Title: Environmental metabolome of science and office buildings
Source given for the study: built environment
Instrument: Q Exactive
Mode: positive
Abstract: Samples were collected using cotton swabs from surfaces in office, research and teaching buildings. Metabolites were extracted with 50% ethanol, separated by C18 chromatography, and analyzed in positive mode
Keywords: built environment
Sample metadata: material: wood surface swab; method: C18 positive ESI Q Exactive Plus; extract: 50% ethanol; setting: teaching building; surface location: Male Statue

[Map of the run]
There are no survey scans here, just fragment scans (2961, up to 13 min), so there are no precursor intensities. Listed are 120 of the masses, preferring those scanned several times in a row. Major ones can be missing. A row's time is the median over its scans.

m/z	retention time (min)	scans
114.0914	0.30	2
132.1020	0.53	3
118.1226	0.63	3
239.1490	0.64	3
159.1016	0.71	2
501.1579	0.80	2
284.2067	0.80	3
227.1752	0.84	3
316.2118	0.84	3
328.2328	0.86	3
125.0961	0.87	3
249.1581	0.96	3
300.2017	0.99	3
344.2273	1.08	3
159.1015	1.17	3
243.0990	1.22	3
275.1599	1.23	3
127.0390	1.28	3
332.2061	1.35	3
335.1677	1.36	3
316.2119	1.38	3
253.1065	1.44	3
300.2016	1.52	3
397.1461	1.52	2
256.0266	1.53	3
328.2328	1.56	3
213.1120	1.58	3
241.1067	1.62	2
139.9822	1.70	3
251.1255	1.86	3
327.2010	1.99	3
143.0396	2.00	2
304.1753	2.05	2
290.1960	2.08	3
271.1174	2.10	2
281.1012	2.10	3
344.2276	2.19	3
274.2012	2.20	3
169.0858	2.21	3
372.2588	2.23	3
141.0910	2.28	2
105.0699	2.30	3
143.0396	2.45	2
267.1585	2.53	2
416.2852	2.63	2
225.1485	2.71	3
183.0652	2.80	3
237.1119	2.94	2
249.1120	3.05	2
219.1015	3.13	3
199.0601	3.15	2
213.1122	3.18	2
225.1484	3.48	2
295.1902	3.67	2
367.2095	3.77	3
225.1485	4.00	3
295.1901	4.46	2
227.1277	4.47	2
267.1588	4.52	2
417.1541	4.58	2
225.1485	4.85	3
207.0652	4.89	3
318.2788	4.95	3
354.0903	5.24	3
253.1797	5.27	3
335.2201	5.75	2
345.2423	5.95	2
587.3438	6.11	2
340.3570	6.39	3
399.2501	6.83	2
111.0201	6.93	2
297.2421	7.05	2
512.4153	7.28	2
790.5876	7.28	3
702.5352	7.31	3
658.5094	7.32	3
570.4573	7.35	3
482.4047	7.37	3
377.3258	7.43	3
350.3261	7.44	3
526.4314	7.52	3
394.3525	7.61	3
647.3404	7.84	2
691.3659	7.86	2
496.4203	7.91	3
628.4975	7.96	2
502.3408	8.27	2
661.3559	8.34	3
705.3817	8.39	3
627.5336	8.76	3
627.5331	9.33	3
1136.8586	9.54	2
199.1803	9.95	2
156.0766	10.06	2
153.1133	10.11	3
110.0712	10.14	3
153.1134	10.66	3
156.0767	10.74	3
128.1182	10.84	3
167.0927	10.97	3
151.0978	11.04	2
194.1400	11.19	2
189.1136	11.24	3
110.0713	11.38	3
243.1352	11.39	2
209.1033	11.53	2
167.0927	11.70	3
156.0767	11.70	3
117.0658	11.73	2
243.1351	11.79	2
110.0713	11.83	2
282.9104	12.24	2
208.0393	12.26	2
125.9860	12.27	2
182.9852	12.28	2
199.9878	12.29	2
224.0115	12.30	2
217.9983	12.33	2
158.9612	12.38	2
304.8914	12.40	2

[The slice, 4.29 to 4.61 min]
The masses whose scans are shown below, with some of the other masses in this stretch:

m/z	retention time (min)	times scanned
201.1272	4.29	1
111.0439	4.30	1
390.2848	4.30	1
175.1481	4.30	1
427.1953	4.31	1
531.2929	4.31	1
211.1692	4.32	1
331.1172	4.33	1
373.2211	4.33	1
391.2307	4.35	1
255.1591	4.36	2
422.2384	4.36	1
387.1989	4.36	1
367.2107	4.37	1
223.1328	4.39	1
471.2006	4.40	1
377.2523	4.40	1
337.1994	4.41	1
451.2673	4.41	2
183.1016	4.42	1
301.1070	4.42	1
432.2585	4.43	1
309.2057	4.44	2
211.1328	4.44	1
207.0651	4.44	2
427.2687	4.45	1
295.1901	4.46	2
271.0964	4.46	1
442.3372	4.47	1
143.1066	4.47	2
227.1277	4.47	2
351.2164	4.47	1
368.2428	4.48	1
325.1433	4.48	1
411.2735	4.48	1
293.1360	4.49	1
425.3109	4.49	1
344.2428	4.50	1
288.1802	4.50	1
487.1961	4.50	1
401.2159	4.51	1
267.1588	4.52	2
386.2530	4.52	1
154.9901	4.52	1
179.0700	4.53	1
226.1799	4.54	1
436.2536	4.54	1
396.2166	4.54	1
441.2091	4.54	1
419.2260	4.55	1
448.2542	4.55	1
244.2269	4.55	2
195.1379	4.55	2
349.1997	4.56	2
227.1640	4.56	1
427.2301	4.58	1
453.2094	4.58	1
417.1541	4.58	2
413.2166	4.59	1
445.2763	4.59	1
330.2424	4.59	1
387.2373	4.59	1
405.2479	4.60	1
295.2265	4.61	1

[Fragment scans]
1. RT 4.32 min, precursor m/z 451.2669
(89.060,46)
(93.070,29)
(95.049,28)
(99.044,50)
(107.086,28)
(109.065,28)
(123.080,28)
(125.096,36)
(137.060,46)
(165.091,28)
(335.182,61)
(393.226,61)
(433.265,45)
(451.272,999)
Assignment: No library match. Ranked ion formulas (unconfirmed): C23H40NaO7+ 0.13. Small ions: 137.060 C8H9O2+, 125.096 C8H13O+, 123.080 C8H11O+, 109.065 C7H9O+, 107.086 C8H11+, 99.044 C5H7O2+, 95.049 C6H7O+, 93.070 C7H9+, 89.060 C4H9O2+. Possible markers: 89.060 (polyethylene glycol unit).

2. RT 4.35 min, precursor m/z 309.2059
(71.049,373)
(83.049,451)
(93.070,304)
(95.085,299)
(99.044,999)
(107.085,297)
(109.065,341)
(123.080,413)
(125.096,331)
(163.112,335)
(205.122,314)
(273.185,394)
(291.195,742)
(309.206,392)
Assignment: Likely formula C18H28O4 ([M+H]+, ion C18H29O4+). Confidence 0.82.
Peak formulas, by exact mass:
- m/z 71.049 C4H7O+
- m/z 83.049 C5H7O+
- m/z 93.070 C7H9+
- m/z 95.085 C7H11+
- m/z 99.044 C5H7O2+
- m/z 107.085 C8H11+
- m/z 109.065 C7H9O+
- m/z 123.080 C8H11O+
- m/z 125.096 C8H13O+
- m/z 163.112 C11H15O+
- m/z 205.122 C13H17O2+
- m/z 273.185 C18H25O2+ (2 H2O lost)
- m/z 291.195 C18H27O3+ (H2O lost)
- m/z 309.206 precursor

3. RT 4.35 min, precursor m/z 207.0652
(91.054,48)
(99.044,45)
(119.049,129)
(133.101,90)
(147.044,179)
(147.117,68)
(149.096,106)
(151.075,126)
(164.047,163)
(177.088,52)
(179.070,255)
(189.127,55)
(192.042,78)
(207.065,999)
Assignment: Likely formula C11H10O4 ([M+H]+, ion C11H11O4+). Confidence 0.91.
Peak formulas, by exact mass:
- m/z 91.054 C7H7+
- m/z 99.044 C5H7O2+
- m/z 119.049 C8H7O+ (C3H4O3 lost)
- m/z 147.044 C9H7O2+ (C2H4O2 lost)
- m/z 151.075 C9H11O2+ (C2O2 lost)
- m/z 164.047 C9H8O3+•
- m/z 179.070 C10H11O3+ (CO lost)
- m/z 192.042 C10H8O4+•
- m/z 207.065 precursor

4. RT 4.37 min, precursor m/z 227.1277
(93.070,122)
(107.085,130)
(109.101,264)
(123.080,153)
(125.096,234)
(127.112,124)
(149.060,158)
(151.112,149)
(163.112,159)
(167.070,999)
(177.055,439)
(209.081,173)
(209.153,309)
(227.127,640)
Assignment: Composition C12H19O4+; not identified further. Confidence 0.99.
Peak formulas, by exact mass:
- m/z 93.070 C7H9+
- m/z 107.085 C8H11+
- m/z 109.101 C8H13+
- m/z 123.080 C8H11O+
- m/z 125.096 C8H13O+
- m/z 127.112 C8H15O+
- m/z 149.060 C9H9O2+
- m/z 151.112 C10H15O+ (C2H4O3 lost)
- m/z 163.112 C11H15O+ (CH2O2 + H2O lost)
- m/z 167.070 C9H11O3+ (C3H8O lost)
- m/z 227.127 precursor

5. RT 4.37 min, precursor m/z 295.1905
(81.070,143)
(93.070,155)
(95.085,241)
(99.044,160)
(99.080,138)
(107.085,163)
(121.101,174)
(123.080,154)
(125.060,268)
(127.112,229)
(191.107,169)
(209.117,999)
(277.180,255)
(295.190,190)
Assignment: Composition C17H27O4+; not identified further. Confidence 0.99.
Peak formulas, by exact mass:
- m/z 81.070 C6H9+
- m/z 93.070 C7H9+
- m/z 95.085 C7H11+
- m/z 99.044 C5H7O2+
- m/z 99.080 C6H11O+
- m/z 107.085 C8H11+
- m/z 121.101 C9H13+
- m/z 123.080 C8H11O+
- m/z 125.060 C7H9O2+
- m/z 127.112 C8H15O+
- m/z 191.107 C12H15O2+
- m/z 209.117 C12H17O3+ (C5H10O lost)
- m/z 277.180 C17H25O3+ (H2O lost)
- m/z 295.190 precursor

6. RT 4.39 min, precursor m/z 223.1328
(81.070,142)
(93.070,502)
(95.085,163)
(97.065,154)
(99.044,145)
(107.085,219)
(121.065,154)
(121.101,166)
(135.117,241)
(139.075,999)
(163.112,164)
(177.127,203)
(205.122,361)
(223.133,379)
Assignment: Composition C13H19O3+; not identified further. Confidence 1.00.
Peak formulas, by exact mass:
- m/z 81.070 C6H9+
- m/z 93.070 C7H9+
- m/z 95.085 C7H11+
- m/z 97.065 C6H9O+
- m/z 99.044 C5H7O2+
- m/z 107.085 C8H11+
- m/z 121.065 C8H9O+
- m/z 121.101 C9H13+
- m/z 135.117 C10H15+ (C3H4O3 lost)
- m/z 139.075 C8H11O2+ (C5H8O lost)
- m/z 163.112 C11H15O+ (C2H4O2 lost)
- m/z 177.127 C12H17O+ (CH2O2 lost)
- m/z 205.122 C13H17O2+ (H2O lost)
- m/z 223.133 precursor

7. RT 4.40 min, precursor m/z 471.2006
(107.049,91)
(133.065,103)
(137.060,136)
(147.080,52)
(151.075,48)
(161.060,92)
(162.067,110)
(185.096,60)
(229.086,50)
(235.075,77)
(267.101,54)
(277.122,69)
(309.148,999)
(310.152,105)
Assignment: Ion formula probably C26H31O8+. Confidence 0.75.
Peak formulas, by exact mass:
- m/z 107.049 C7H7O+
- m/z 133.065 C9H9O+
- m/z 137.060 C8H9O2+
- m/z 147.080 C10H11O+
- m/z 151.075 C9H11O2+
- m/z 161.060 C10H9O2+
- m/z 162.067 C10H10O2+•
- m/z 185.096 C13H13O+
- m/z 229.086 C14H13O3+
- m/z 235.075 C16H11O2+
- m/z 267.101 C17H15O3+
- m/z 277.122 C19H17O2+
- m/z 309.148 C20H21O3+

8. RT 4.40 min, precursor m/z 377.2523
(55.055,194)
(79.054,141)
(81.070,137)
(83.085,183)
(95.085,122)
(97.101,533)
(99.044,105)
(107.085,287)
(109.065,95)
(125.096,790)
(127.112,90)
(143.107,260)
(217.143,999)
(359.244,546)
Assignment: Ion formula probably C19H37O7+.
Peak formulas, by exact mass:
- m/z 55.055 C4H7+
- m/z 79.054 C6H7+
- m/z 81.070 C6H9+
- m/z 83.085 C6H11+
- m/z 95.085 C7H11+
- m/z 97.101 C7H13+
- m/z 99.044 C5H7O2+
- m/z 107.085 C8H11+
- m/z 109.065 C7H9O+
- m/z 125.096 C8H13O+
- m/z 127.112 C8H15O+
- m/z 143.107 C8H15O2+
- m/z 217.143 C11H21O4+
- m/z 359.244 C19H35O6+ (H2O lost)

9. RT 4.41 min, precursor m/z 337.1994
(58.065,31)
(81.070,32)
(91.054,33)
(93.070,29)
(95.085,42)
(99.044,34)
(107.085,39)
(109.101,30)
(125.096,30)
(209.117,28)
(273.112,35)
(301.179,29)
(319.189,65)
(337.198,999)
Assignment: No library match. Formula: undetermined. Neutral losses: H2O to 319.189, 2 H2O to 301.179. Small ions: 125.096 C8H13O+, 109.101 C8H13+, 107.085 C8H11+, 99.044 C5H7O2+, 95.085 C7H11+, 93.070 C7H9+, 91.054 C7H7+, 81.070 C6H9+, 58.065 C3H8N+. Possible markers: 91.054 (benzyl or tropylium).

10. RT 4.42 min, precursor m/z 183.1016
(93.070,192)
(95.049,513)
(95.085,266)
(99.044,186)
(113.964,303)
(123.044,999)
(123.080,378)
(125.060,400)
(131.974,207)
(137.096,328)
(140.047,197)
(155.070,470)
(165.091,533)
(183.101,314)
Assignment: Composition C10H15O3+; not identified further. Confidence 1.00.
Peak formulas, by exact mass:
- m/z 93.070 C7H9+ (C3H6O3 lost)
- m/z 95.049 C6H7O+ (C4H8O2 lost)
- m/z 95.085 C7H11+ (C3H4O3 lost)
- m/z 99.044 C5H7O2+ (C5H8O lost)
- m/z 123.044 C7H7O2+ (C3H8O lost)
- m/z 123.080 C8H11O+ (C2H4O2 lost)
- m/z 125.060 C7H9O2+ (C3H6O lost)
- m/z 137.096 C9H13O+ (CH2O2 lost)
- m/z 140.047 C7H8O3+•
- m/z 155.070 C8H11O3+ (C2H4 lost)
- m/z 165.091 C10H13O2+ (H2O lost)
- m/z 183.101 precursor

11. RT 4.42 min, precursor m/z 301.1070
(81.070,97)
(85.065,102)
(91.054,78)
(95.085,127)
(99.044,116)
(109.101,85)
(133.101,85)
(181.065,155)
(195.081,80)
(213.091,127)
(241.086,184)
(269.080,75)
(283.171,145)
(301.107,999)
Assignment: Ion formula probably C17H17O5+. Confidence 0.83.
Peak formulas, by exact mass:
- m/z 81.070 C6H9+
- m/z 85.065 C5H9O+
- m/z 91.054 C7H7+
- m/z 95.085 C7H11+
- m/z 99.044 C5H7O2+
- m/z 133.101 C10H13+
- m/z 181.065 C13H9O+
- m/z 195.081 C14H11O+
- m/z 213.091 C14H13O2+ (C3H4O3 lost)
- m/z 241.086 C15H13O3+ (C2H4O2 lost)
- m/z 269.080 C16H13O4+ (CH4O lost)
- m/z 301.107 precursor
Chance of each structure for C17H16O5 [M+H]+:
- 0.21 Methyllinderone, COC(C=Cc1ccccc1)=C1C(=O)C(OC)=C(OC)C1=O
- 0.79 none of these

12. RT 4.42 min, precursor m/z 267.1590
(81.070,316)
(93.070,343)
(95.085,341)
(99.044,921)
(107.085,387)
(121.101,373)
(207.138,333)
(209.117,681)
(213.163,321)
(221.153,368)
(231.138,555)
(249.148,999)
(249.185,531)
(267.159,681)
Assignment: Composition C15H23O4+; not identified further. Confidence 1.00.
Peak formulas, by exact mass:
- m/z 81.070 C6H9+
- m/z 93.070 C7H9+
- m/z 95.085 C7H11+
- m/z 99.044 C5H7O2+
- m/z 107.085 C8H11+
- m/z 121.101 C9H13+
- m/z 207.138 C13H19O2+ (C2H4O2 lost)
- m/z 209.117 C12H17O3+ (C3H6O lost)
- m/z 221.153 C14H21O2+ (CH2O2 lost)
- m/z 231.138 C15H19O2+ (2 H2O lost)
- m/z 249.148 C15H21O3+ (H2O lost)
- m/z 267.159 precursor

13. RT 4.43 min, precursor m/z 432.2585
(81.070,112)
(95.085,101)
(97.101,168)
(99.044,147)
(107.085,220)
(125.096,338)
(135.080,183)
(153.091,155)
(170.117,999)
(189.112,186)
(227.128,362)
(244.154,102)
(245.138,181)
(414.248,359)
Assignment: Composition C21H38NO8+; not identified further. Confidence 0.93.
Peak formulas, by exact mass:
- m/z 81.070 C6H9+
- m/z 95.085 C7H11+
- m/z 97.101 C7H13+
- m/z 99.044 C5H7O2+
- m/z 107.085 C8H11+
- m/z 125.096 C8H13O+
- m/z 135.080 C9H11O+
- m/z 153.091 C9H13O2+
- m/z 170.117 C9H16NO2+
- m/z 189.112 C9H17O4+
- m/z 227.128 C12H19O4+
- m/z 244.154 C12H22NO4+
- m/z 245.138 C12H21O5+
- m/z 414.248 C21H36NO7+ (H2O lost)

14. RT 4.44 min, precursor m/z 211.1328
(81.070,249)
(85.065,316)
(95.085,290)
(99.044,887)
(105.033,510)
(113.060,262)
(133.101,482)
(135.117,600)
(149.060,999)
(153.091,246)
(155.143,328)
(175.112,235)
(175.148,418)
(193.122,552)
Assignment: Composition C12H19O3+; not identified further. Confidence 1.00.
Peak formulas, by exact mass:
- m/z 81.070 C6H9+
- m/z 85.065 C5H9O+
- m/z 95.085 C7H11+
- m/z 99.044 C5H7O2+
- m/z 105.033 C7H5O+
- m/z 113.060 C6H9O2+ (C6H10O lost)
- m/z 133.101 C10H13+ (C2H6O3 lost)
- m/z 135.117 C10H15+ (C2H4O3 lost)
- m/z 149.060 C9H9O2+
- m/z 153.091 C9H13O2+ (C3H6O lost)
- m/z 155.143 C10H19O+ (C2O2 lost)
- m/z 175.112 C12H15O+ (2 H2O lost)
- m/z 193.122 C12H17O2+ (H2O lost)

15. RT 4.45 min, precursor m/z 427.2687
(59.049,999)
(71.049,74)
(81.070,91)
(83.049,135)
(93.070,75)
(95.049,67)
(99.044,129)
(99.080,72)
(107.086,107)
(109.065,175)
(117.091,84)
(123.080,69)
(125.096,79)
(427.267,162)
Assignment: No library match. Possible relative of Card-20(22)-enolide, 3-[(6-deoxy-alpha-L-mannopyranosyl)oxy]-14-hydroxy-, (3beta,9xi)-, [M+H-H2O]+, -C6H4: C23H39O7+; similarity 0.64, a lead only. Ranked ion formulas (unconfirmed): C23H39O7+ 0.83. Under C23H39O7+: fragment formulas: 125.096 C8H13O+, 123.080 C8H11O+, 117.091 C6H13O2+, 109.065 C7H9O+, 107.086 C8H11+, 99.080 C6H11O+, 99.044 C5H7O2+, 95.049 C6H7O+, 93.070 C7H9+, 83.049 C5H7O+, 81.070 C6H9+, 71.049 C4H7O+, 59.049 C3H7O+.

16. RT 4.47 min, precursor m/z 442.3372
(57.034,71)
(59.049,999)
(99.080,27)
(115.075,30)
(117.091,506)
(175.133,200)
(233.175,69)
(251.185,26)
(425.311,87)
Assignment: [M+NH4]+ of C21H44O8, probably PPG (7), CC(O)COC(C)COC(C)COC(C)COC(C)COC(C)COC(C)CO. Confidence 0.86. Class: Organooxygen compounds.
Peak formulas, by exact mass:
- m/z 57.034 C3H5O+
- m/z 59.049 C3H7O+
- m/z 117.091 C6H13O2+
- m/z 175.133 C9H19O3+
- m/z 233.175 C12H25O4+
- m/z 425.311 C21H45O8+ (NH3 lost)
Chance of each structure for C21H44O8 [M+NH4]+:
- 0.86 PPG (7), CC(O)COC(C)COC(C)COC(C)COC(C)COC(C)COC(C)CO
- 0.03 CC(O)COCC(C)OCC(C)OCC(C)OCC(C)OCC(C)OCC(C)O
- 0.11 none of these

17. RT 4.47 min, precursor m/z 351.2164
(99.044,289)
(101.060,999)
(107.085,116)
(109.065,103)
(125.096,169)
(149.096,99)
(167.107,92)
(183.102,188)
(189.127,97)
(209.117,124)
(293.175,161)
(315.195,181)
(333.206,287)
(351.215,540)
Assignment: Composition C20H31O5+; not identified further. Confidence 1.00.
Peak formulas, by exact mass:
- m/z 99.044 C5H7O2+
- m/z 101.060 C5H9O2+
- m/z 107.085 C8H11+
- m/z 109.065 C7H9O+
- m/z 125.096 C8H13O+
- m/z 149.096 C10H13O+
- m/z 167.107 C10H15O2+
- m/z 183.102 C10H15O3+
- m/z 189.127 C13H17O+
- m/z 209.117 C12H17O3+
- m/z 293.175 C17H25O4+ (C3H6O lost)
- m/z 315.195 C20H27O3+ (2 H2O lost)
- m/z 333.206 C20H29O4+ (H2O lost)
- m/z 351.215 precursor

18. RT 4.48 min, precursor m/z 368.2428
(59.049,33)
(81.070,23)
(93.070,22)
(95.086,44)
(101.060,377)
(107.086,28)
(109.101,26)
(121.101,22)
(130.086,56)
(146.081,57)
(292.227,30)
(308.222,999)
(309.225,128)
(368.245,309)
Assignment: Ion formula probably C20H34NO5+. Confidence 0.84.
Peak formulas, by exact mass:
- m/z 95.086 C7H11+
- m/z 101.060 C5H9O2+
- m/z 130.086 C6H12NO2+
- m/z 146.081 C6H12NO3+
- m/z 308.222 C18H30NO3+ (C2H4O2 lost)
- m/z 368.245 precursor

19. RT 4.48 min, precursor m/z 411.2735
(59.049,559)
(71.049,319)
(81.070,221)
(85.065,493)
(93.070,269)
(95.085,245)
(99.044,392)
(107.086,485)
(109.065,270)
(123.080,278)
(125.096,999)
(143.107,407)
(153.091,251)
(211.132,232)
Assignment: Likely formula C23H38O6 ([M+H]+, ion C23H39O6+). Confidence 0.90.
Peak formulas, by exact mass:
- m/z 59.049 C3H7O+
- m/z 71.049 C4H7O+
- m/z 81.070 C6H9+
- m/z 85.065 C5H9O+
- m/z 93.070 C7H9+
- m/z 95.085 C7H11+
- m/z 99.044 C5H7O2+
- m/z 107.086 C8H11+
- m/z 109.065 C7H9O+
- m/z 123.080 C8H11O+
- m/z 125.096 C8H13O+
- m/z 143.107 C8H15O2+
- m/z 153.091 C9H13O2+
- m/z 211.132 C12H19O3+

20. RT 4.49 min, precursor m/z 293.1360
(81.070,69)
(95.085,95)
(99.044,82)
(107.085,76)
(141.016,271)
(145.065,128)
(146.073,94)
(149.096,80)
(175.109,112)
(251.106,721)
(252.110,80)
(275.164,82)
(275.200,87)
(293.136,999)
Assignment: Composition C14H22NaO5+; not identified further. Another ion of the same compound would help confirm this.

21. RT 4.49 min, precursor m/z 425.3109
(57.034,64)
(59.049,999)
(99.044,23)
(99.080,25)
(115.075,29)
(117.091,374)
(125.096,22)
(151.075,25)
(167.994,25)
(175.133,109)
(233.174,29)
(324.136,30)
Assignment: Comes out with scan 16, and together they fit one molecule, C21H44O8, as [M+NH4]+ there and [M+H]+ here. C21H44O8, seen as [M+H]+. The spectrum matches PPG (7), CC(O)COC(C)COC(C)COC(C)COC(C)COC(C)COC(C)CO (MSI level 2).
Peak formulas, by exact mass:
- m/z 57.034 C3H5O+
- m/z 59.049 C3H7O+
- m/z 99.080 C6H11O+
- m/z 115.075 C6H11O2+
- m/z 117.091 C6H13O2+
- m/z 175.133 C9H19O3+
- m/z 233.174 C12H25O4+

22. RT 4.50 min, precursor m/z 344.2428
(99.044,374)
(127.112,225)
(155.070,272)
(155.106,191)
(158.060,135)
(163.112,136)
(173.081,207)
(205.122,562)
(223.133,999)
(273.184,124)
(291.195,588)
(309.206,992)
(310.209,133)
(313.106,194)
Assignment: Likely formula C18H30O5 ([M+NH4]+, ion C18H34NO5+). Confidence 0.90.
Peak formulas, by exact mass:
- m/z 99.044 C5H7O2+
- m/z 127.112 C8H15O+
- m/z 155.070 C8H11O3+
- m/z 155.106 C9H15O2+
- m/z 158.060 C10H8NO+
- m/z 163.112 C11H15O+
- m/z 173.081 C8H13O4+
- m/z 273.184 C18H25O2+
- m/z 291.195 C18H27O3+ (2 H2O + NH3 lost)
- m/z 309.206 C18H29O4+ (H2O + NH3 lost)

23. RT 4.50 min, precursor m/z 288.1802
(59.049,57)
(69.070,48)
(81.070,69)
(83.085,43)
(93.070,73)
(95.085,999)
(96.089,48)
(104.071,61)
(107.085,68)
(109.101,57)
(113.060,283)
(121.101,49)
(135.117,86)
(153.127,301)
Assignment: Likely formula C14H22O5 ([M+NH4]+, ion C14H26NO5+). Confidence 0.86.
Peak formulas, by exact mass:
- m/z 59.049 C3H7O+
- m/z 69.070 C5H9+
- m/z 81.070 C6H9+
- m/z 83.085 C6H11+
- m/z 93.070 C7H9+
- m/z 95.085 C7H11+
- m/z 107.085 C8H11+
- m/z 109.101 C8H13+
- m/z 113.060 C6H9O2+
- m/z 121.101 C9H13+
- m/z 135.117 C10H15+
- m/z 153.127 C10H17O+

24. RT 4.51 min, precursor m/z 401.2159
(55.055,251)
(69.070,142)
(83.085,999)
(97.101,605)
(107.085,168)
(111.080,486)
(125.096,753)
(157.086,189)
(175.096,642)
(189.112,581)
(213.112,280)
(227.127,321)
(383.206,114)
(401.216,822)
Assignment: Ion formula probably C20H33O8+. Confidence 0.70.
Peak formulas, by exact mass:
- m/z 55.055 C4H7+
- m/z 69.070 C5H9+
- m/z 83.085 C6H11+
- m/z 97.101 C7H13+
- m/z 107.085 C8H11+
- m/z 111.080 C7H11O+
- m/z 125.096 C8H13O+
- m/z 157.086 C8H13O3+
- m/z 175.096 C8H15O4+
- m/z 189.112 C9H17O4+
- m/z 213.112 C11H17O4+
- m/z 227.127 C12H19O4+
- m/z 383.206 C20H31O7+ (H2O lost)
- m/z 401.216 precursor

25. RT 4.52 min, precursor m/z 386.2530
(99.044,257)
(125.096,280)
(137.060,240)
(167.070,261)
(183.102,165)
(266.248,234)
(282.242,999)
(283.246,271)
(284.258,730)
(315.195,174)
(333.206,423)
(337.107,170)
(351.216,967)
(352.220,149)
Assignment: Ion formula probably C20H36NO6+. This scan alone may not settle the call. Confidence 0.82.
Peak formulas, by exact mass:
- m/z 99.044 C5H7O2+
- m/z 125.096 C8H13O+
- m/z 137.060 C8H9O2+
- m/z 167.070 C9H11O3+
- m/z 183.102 C10H15O3+
- m/z 266.248 C17H32NO+
- m/z 282.242 C17H32NO2+
- m/z 284.258 C17H34NO2+
- m/z 315.195 C20H27O3+
- m/z 333.206 C20H29O4+ (2 H2O + NH3 lost)
- m/z 351.216 C20H31O5+ (H2O + NH3 lost)

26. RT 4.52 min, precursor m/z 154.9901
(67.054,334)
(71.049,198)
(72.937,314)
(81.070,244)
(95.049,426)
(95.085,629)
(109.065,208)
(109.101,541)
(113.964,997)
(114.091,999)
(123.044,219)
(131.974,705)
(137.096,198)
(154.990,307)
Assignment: Probably not a sample metabolite as such: iron adduct ion, FeC4H7N2O+. This scan alone may not settle the call. Confidence 0.93.

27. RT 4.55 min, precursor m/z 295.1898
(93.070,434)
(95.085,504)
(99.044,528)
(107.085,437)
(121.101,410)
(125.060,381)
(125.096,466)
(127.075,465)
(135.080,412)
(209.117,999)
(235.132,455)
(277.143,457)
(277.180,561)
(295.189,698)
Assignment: Likely formula C17H26O4 ([M+H]+, ion C17H27O4+). Confidence 0.87.
Peak formulas, by exact mass:
- m/z 93.070 C7H9+
- m/z 95.085 C7H11+
- m/z 99.044 C5H7O2+
- m/z 107.085 C8H11+
- m/z 121.101 C9H13+
- m/z 125.060 C7H9O2+
- m/z 125.096 C8H13O+
- m/z 127.075 C7H11O2+
- m/z 135.080 C9H11O+
- m/z 209.117 C12H17O3+ (C5H10O lost)
- m/z 235.132 C14H19O3+ (C3H8O lost)
- m/z 277.180 C17H25O3+ (H2O lost)
- m/z 295.189 precursor

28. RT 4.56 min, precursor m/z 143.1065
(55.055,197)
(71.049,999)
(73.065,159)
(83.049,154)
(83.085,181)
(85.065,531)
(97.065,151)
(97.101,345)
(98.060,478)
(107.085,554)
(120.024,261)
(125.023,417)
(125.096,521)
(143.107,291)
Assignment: Composition C8H15O2+; not identified further. Confidence 1.00.
Peak formulas, by exact mass:
- m/z 55.055 C4H7+ (C4H8O2 lost)
- m/z 71.049 C4H7O+ (C4H8O lost)
- m/z 73.065 C4H9O+ (C4H6O lost)
- m/z 83.049 C5H7O+ (C3H8O lost)
- m/z 83.085 C6H11+ (C2H4O2 lost)
- m/z 85.065 C5H9O+ (C3H6O lost)
- m/z 97.065 C6H9O+ (C2H6O lost)
- m/z 97.101 C7H13+ (CH2O2 lost)
- m/z 107.085 C8H11+ (2 H2O lost)
- m/z 125.096 C8H13O+ (H2O lost)
- m/z 143.107 precursor

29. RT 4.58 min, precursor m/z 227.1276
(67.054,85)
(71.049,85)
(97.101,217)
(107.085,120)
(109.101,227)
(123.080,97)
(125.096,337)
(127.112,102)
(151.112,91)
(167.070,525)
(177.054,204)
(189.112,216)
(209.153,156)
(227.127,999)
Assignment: Composition C12H19O4+; not identified further. Possibly formed in the source. Confidence 0.99.
Peak formulas, by exact mass:
- m/z 67.054 C5H7+
- m/z 71.049 C4H7O+
- m/z 97.101 C7H13+
- m/z 107.085 C8H11+
- m/z 109.101 C8H13+
- m/z 123.080 C8H11O+
- m/z 125.096 C8H13O+
- m/z 127.112 C8H15O+
- m/z 151.112 C10H15O+ (C2H4O3 lost)
- m/z 167.070 C9H11O3+ (C3H8O lost)
- m/z 189.112 C9H17O4+ (C3H2 lost)
- m/z 227.127 precursor

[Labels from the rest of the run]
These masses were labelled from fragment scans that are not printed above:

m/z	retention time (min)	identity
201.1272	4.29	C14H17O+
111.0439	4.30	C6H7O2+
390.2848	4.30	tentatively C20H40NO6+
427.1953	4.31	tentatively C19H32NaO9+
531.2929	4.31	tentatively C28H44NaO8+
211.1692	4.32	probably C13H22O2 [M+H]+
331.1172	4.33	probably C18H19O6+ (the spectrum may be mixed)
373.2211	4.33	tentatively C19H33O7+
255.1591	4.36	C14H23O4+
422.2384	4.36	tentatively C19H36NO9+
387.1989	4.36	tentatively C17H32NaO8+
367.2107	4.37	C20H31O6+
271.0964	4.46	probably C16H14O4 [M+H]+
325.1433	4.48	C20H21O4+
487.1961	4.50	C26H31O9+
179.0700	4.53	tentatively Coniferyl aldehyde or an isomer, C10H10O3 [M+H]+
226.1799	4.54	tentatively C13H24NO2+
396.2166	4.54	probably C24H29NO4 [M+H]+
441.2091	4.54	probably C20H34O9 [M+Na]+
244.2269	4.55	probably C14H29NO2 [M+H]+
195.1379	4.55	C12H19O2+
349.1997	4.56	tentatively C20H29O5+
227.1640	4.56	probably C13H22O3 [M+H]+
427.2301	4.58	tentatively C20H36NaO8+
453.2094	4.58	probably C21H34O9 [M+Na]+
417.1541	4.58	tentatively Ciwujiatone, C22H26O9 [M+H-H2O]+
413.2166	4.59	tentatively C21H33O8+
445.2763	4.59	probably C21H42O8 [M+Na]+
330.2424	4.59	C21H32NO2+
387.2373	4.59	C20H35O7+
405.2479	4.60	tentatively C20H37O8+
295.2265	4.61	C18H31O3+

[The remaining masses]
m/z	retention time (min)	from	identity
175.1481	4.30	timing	probably [M+H-2H2O]+ of the molecule that gives 211.1692 (C13H22O2)
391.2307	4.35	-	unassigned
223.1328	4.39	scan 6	C13H19O3+
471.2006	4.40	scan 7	tentatively C26H31O8+
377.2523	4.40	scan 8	tentatively C19H37O7+
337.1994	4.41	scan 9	unassigned
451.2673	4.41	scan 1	unassigned
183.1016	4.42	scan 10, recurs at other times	C10H15O3+ (perhaps background, or a peak's tail)
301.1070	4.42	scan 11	tentatively C17H17O5+
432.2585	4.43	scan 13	C21H38NO8+
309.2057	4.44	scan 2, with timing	probably [M+H-H2O]+ of the molecule that gives 344.2428 (C18H30O5)
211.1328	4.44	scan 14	C12H19O3+
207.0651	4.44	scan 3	probably C11H10O4 [M+H]+
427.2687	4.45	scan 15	unassigned
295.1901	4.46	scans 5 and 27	probably C17H26O4 [M+H]+
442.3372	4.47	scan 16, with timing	probably [M+NH4]+ of the molecule that gives 425.3109 (putatively PPG (7)), usually a lab contaminant
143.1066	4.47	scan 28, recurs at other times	C8H15O2+ (perhaps background, or a peak's tail)
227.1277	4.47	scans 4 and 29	C12H19O4+
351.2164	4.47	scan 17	C20H31O5+
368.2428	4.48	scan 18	tentatively C20H34NO5+
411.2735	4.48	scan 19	probably C23H38O6 [M+H]+
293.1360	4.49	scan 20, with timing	probably [M+Na]+ of the molecule that gives 288.1802 (C14H22O5)
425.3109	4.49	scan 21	putatively PPG (7), C21H44O8 [M+H]+, usually a lab contaminant
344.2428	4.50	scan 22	probably C18H30O5 [M+NH4]+
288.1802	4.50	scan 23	probably C14H22O5 [M+NH4]+
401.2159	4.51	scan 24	tentatively C20H33O8+
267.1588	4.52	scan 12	C15H23O4+
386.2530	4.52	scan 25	tentatively C20H36NO6+
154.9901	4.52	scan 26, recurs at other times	probably an iron adduct ion (perhaps background, or a peak's tail)
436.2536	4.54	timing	probably [M+NH4]+ of the molecule that gives 441.2091 (C20H34O9)
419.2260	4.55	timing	probably [M+H]+ of the molecule that gives 441.2091 (C20H34O9)
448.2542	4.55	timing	probably [M+NH4]+ of the molecule that gives 453.2094 (C21H34O9)

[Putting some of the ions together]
- At 4.32 min, 2 masses probably come from one molecule, C13H22O2: 211.1692 [M+H]+ and 175.1481 [M+H-2H2O]+.
- At 4.49 min, 2 masses probably come from one molecule, putatively PPG (7) (C21H44O8), usually a lab contaminant: 425.3109 [M+H]+ and 442.3372 [M+NH4]+.
- At 4.50 min, 2 masses probably come from one molecule, C18H30O5: 344.2428 [M+NH4]+ and 309.2057 [M+H-H2O]+.
- At 4.50 min, 2 masses probably come from one molecule, C14H22O5: 288.1802 [M+NH4]+ and 293.1360 [M+Na]+.
- At 4.54 min, 3 masses probably come from one molecule, C20H34O9: 441.2091 [M+Na]+, 419.2260 [M+H]+ and 436.2536 [M+NH4]+.
- At 4.58 min, 2 masses probably come from one molecule, C21H34O9: 453.2094 [M+Na]+ and 448.2542 [M+NH4]+.